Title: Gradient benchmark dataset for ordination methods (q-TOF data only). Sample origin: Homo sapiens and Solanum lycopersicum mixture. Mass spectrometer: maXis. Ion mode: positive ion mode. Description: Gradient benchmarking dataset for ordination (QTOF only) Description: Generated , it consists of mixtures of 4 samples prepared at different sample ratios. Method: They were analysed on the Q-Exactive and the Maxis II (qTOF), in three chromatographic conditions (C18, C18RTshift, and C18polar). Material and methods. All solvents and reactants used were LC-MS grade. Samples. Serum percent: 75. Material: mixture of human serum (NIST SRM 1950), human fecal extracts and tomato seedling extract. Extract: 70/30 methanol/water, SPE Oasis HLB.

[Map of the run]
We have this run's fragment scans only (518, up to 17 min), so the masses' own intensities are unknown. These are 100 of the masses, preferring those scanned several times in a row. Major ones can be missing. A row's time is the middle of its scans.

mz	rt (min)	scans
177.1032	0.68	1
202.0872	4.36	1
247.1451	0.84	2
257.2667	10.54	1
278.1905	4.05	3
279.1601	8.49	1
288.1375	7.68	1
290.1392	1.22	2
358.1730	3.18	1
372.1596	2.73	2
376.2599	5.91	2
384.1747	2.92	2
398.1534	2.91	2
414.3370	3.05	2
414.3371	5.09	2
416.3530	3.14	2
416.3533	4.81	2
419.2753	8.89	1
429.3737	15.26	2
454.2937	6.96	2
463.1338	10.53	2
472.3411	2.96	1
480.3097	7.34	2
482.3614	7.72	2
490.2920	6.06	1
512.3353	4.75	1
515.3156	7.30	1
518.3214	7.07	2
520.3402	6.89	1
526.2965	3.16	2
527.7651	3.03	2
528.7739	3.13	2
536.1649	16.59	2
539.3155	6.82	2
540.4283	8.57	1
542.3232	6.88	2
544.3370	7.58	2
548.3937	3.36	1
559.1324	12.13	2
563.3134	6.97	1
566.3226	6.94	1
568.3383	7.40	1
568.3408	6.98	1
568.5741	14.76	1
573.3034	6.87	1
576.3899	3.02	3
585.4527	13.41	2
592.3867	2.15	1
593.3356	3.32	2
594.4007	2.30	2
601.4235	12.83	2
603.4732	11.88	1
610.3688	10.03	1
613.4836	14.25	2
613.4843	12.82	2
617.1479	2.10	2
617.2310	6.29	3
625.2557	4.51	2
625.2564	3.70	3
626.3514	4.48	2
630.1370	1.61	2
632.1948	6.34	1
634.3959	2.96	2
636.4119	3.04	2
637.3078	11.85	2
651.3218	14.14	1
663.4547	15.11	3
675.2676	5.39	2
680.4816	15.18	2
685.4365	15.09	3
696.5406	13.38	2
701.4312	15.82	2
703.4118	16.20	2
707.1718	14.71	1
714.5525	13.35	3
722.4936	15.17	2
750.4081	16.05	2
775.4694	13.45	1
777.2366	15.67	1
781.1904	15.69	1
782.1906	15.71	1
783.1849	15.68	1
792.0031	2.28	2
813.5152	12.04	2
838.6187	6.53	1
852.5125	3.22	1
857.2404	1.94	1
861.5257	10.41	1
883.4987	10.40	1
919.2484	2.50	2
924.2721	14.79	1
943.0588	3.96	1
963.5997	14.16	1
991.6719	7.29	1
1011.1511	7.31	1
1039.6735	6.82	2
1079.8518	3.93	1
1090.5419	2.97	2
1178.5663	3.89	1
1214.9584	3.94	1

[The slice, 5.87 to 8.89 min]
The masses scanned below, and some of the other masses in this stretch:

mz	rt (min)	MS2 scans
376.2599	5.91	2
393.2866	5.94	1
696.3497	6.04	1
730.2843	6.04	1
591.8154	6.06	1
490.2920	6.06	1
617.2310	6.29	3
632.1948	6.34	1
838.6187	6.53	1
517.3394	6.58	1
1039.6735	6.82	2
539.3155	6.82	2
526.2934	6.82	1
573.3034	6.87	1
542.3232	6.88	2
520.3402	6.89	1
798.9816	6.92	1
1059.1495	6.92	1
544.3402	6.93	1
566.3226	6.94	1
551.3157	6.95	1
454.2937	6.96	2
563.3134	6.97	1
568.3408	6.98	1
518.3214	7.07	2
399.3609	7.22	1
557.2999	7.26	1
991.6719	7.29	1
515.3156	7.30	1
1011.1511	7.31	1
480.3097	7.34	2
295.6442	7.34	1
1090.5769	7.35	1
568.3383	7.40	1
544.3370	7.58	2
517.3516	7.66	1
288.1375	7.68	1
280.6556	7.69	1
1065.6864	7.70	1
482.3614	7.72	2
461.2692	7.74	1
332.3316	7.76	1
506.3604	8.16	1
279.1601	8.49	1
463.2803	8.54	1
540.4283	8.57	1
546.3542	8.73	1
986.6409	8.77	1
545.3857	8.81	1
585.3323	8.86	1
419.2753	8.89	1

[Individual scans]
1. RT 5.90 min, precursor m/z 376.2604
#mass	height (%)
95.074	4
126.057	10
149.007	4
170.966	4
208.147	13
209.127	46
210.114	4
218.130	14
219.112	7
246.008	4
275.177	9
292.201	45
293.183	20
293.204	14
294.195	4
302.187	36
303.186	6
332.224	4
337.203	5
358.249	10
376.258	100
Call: C21H34N3O3+; most likely C21H33N3O3 as [M+H]+. No structure assigned. A better scan would help confirm this.
Structure candidates for C21H33N3O3 [M+H]+, most likely first: CC(C)(C)C(=O)Nc1cc(NC(=O)C(C)(C)C)cc(NC(=O)C(C)(C)C)c1 (0.36); N-[3,5-bis(2-methylbutanoylamino)phenyl]-2-methylbutanamide, CCC(C)C(=O)Nc1cc(NC(=O)C(C)CC)cc(NC(=O)C(C)CC)c1 (0.03); something else (0.61)
Peak formulas, by exact mass: 376.258 C21H34N3O3+ precursor; 358.249 C21H32N3O2+ loss of H2O; 332.224 C20H30NO3+ loss of CH4N2; 302.187 C17H24N3O2+ loss of C4H10O; 292.201 C16H26N3O2+ loss of C5H8O; 219.112 C12H15N2O2+; 218.130 C12H16N3O+; 208.147 C13H20O2+•

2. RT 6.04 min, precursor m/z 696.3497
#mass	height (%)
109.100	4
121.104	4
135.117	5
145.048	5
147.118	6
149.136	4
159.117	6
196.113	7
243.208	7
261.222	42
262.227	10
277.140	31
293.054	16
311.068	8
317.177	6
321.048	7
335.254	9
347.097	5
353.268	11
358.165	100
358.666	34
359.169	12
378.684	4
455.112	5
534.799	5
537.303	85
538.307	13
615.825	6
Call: Fragments with one fitting formula: 159.117 C12H15+, 135.117 C10H15+. No confident formula. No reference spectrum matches.

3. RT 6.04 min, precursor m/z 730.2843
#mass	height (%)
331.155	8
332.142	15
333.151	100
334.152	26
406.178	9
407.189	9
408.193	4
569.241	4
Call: Tentative formulas, best first: C25H53N3O17PS+, score 0.88. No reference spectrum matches.

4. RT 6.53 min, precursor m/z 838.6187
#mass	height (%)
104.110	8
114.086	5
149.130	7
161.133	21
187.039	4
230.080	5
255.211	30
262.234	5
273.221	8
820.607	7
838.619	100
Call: Precursor loses H2O to 820.607. Fragments with one fitting formula: 161.133 C12H17+. No confident formula. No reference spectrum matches.

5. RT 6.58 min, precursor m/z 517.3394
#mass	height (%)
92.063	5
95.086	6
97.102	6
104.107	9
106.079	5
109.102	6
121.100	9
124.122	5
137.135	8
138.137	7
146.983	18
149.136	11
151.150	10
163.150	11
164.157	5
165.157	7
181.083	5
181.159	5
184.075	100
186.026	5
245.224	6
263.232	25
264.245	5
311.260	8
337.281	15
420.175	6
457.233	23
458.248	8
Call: Fragments with one fitting formula: 109.102 C8H13+, 104.107 C5H14NO+, 97.102 C7H13+, 95.086 C7H11+. No confident formula. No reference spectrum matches.

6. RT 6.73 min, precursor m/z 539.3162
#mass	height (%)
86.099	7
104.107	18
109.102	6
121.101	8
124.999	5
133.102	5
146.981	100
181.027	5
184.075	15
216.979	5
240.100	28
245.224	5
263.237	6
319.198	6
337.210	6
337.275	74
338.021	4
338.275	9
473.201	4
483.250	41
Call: Fragments with one fitting formula: 133.102 C10H13+, 121.101 C9H13+, 109.102 C8H13+, 104.107 C5H14NO+. No confident formula. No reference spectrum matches.

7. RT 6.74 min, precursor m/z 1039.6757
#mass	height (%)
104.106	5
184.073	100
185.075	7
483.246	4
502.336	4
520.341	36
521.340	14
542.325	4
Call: Best ion formula, uncertain: C52H101N2O14P2+.
Peak formulas, by exact mass: 184.073 C5H15NO4P+; 104.106 C5H14NO+

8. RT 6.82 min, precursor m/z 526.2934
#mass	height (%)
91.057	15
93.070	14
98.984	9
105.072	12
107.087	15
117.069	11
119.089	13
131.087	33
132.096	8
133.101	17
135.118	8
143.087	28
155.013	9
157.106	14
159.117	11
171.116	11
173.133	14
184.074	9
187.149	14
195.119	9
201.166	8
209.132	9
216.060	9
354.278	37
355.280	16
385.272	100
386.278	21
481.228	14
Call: The ion is C27H45NO7P+. A better scan would help confirm this.

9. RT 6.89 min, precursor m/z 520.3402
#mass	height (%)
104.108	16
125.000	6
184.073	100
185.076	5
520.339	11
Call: [M+H]+ of LPC 18:2, C26H50NO7P (rule-based lipid annotation).
Peak formulas, by exact mass: 520.339 C26H51NO7P+ precursor; 184.073 C5H15NO4P+; 125.000 C2H6O4P+; 104.108 C5H14NO+

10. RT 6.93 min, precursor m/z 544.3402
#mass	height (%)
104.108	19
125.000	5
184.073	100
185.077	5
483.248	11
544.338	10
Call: Likely the lipid LPC 20:4 (C28H50NO7P, [M+H]+).
Peak formulas, by exact mass: 544.338 C28H51NO7P+ precursor; 184.073 C5H15NO4P+; 125.000 C2H6O4P+; 104.108 C5H14NO+

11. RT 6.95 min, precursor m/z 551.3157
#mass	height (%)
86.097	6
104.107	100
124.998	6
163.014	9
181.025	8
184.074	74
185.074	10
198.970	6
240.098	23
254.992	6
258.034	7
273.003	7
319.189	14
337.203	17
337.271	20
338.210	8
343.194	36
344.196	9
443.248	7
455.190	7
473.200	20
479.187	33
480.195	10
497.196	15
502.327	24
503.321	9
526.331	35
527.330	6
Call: Fragments with one fitting formula: 104.107 C5H14NO+, 86.097 C5H12N+. No confident formula. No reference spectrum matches.

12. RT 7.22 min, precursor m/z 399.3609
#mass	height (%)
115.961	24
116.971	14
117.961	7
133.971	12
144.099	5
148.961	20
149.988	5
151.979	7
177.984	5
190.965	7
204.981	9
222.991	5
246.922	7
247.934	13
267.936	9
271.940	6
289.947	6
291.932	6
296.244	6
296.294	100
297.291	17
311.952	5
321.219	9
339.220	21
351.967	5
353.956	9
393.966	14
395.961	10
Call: The ion is C23H47N2O3+. A better scan would help confirm this. Much of the strong signal is not assigned to this ion.

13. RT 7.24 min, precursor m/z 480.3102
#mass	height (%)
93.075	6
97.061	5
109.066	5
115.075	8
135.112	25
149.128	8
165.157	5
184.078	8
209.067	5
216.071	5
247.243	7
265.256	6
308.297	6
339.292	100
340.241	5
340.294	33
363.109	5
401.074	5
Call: The ion is C23H47NO7P+. A better scan would help confirm this.

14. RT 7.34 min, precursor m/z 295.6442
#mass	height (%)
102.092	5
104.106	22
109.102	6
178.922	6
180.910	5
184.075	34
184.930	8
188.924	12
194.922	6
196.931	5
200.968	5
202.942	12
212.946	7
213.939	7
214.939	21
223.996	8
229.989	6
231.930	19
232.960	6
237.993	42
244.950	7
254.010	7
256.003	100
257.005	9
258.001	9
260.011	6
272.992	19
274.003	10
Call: No confident formula. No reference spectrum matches.

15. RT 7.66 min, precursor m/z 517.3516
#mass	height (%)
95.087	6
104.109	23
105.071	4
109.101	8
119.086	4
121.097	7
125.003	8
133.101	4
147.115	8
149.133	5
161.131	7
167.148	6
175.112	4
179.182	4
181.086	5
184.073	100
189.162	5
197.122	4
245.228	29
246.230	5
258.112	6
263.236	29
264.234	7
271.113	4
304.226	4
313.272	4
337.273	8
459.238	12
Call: Fragments with one fitting formula: 121.097 C4H13N2O2+, 109.101 C8H13+. No confident formula. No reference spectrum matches.

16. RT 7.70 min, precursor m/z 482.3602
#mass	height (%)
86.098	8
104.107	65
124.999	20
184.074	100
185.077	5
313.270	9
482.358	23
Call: A weak lead: LPC O-16:0, C24H52NO6P, [M+H]+.
Peak formulas, by exact mass: 482.358 C24H53NO6P+ precursor; 184.074 C5H15NO4P+; 124.999 C2H6O4P+; 104.107 C5H14NO+

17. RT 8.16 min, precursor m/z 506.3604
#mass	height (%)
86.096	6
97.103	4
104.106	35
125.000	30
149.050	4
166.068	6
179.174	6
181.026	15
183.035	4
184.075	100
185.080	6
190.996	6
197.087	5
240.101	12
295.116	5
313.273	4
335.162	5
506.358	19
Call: Fragments with one fitting formula: 104.106 C5H14NO+, 86.096 C5H12N+. No confident formula. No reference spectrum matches.

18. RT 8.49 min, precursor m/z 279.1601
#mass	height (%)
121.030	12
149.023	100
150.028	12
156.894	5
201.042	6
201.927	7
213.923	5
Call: C16H23O4+; most likely C16H22O4 as [M+H]+. No structure assigned.
Structure candidates for C16H22O4 [M+H]+, most likely first: Dibutyl phthalate, CCCCOC(=O)c1ccccc1C(=O)OCCCC (0.34); Diisobutyl phthalate, CC(C)COC(=O)c1ccccc1C(=O)OCC(C)C (0.09); something else (0.57)
Peak formulas, by exact mass: 149.023 C8H5O3+

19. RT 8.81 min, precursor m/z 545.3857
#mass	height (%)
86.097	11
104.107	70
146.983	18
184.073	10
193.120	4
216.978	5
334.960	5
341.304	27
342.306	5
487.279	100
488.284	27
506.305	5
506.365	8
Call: Fragments with one fitting formula: 104.107 C5H14NO+, 86.097 C5H12N+. No confident formula. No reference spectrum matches.

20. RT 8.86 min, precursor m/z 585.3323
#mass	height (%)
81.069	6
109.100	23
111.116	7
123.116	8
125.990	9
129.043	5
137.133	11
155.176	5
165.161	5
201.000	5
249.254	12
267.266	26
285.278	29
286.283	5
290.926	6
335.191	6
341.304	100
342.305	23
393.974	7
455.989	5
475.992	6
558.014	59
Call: Best ion formula, uncertain: C27H53O11S+. Another ion of the same compound would help confirm this.

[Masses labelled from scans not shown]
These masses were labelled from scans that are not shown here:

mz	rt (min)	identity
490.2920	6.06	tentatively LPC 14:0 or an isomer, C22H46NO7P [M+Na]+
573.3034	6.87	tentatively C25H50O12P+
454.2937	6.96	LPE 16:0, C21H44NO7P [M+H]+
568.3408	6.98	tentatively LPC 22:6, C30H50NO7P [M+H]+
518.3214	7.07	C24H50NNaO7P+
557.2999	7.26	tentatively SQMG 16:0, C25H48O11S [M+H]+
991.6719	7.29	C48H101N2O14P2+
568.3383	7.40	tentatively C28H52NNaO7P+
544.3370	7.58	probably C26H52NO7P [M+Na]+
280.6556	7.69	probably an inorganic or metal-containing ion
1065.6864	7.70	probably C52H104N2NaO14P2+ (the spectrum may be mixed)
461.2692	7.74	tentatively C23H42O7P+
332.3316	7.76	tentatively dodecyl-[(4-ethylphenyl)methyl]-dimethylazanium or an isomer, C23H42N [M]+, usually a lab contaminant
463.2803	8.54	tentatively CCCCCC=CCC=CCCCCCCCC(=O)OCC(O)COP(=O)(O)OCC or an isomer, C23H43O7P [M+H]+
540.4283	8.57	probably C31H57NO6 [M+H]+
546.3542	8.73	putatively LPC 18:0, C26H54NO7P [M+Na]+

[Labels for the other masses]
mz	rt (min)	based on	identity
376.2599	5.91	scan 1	probably C21H33N3O3 [M+H]+
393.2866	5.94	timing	probably [M+NH4]+ of the molecule that gives 376.2599 (C21H33N3O3)
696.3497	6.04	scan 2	unassigned
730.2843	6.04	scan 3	unassigned
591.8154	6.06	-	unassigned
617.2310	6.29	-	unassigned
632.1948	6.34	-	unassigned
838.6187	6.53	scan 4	unassigned
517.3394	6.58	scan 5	unassigned
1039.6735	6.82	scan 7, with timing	probably [2M+H]+ of the molecule that gives 520.3402 (LPC 18:2)
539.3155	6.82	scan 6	unassigned
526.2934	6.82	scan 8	probably C27H45NO7P+
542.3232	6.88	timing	probably [M+Na]+ of the molecule that gives 520.3402 (LPC 18:2)
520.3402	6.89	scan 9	LPC 18:2, C26H50NO7P [M+H]+
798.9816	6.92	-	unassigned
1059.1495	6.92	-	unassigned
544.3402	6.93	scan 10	likely LPC 20:4, C28H50NO7P [M+H]+
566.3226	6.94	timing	probably [M+Na]+ of the molecule that gives 544.3402 (likely LPC 20:4)
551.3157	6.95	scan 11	unassigned
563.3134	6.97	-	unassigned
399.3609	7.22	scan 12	probably C23H47N2O3+ (the spectrum may be mixed)
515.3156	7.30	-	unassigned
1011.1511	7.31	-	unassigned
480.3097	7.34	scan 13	probably C23H47NO7P+
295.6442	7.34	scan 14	unassigned
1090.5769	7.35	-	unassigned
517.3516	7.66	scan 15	unassigned
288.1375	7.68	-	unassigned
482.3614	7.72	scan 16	tentatively LPC O-16:0, C24H52NO6P [M+H]+
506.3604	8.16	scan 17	unassigned
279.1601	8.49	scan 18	probably C16H22O4 [M+H]+
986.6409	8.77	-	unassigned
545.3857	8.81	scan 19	unassigned
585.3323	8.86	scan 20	tentatively C27H53O11S+
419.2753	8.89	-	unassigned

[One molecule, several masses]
- At 5.91 min, 2 masses probably come from one molecule, C21H33N3O3: 376.2599 [M+H]+ and 393.2866 [M+NH4]+.
- At 6.89 min, 3 masses probably come from one molecule, LPC 18:2 (C26H50NO7P): 520.3402 [M+H]+, 542.3232 [M+Na]+ and 1039.6735 [2M+H]+.
- At 6.93 min, 2 masses probably come from one molecule, likely LPC 20:4 (C28H50NO7P): 544.3402 [M+H]+ and 566.3226 [M+Na]+.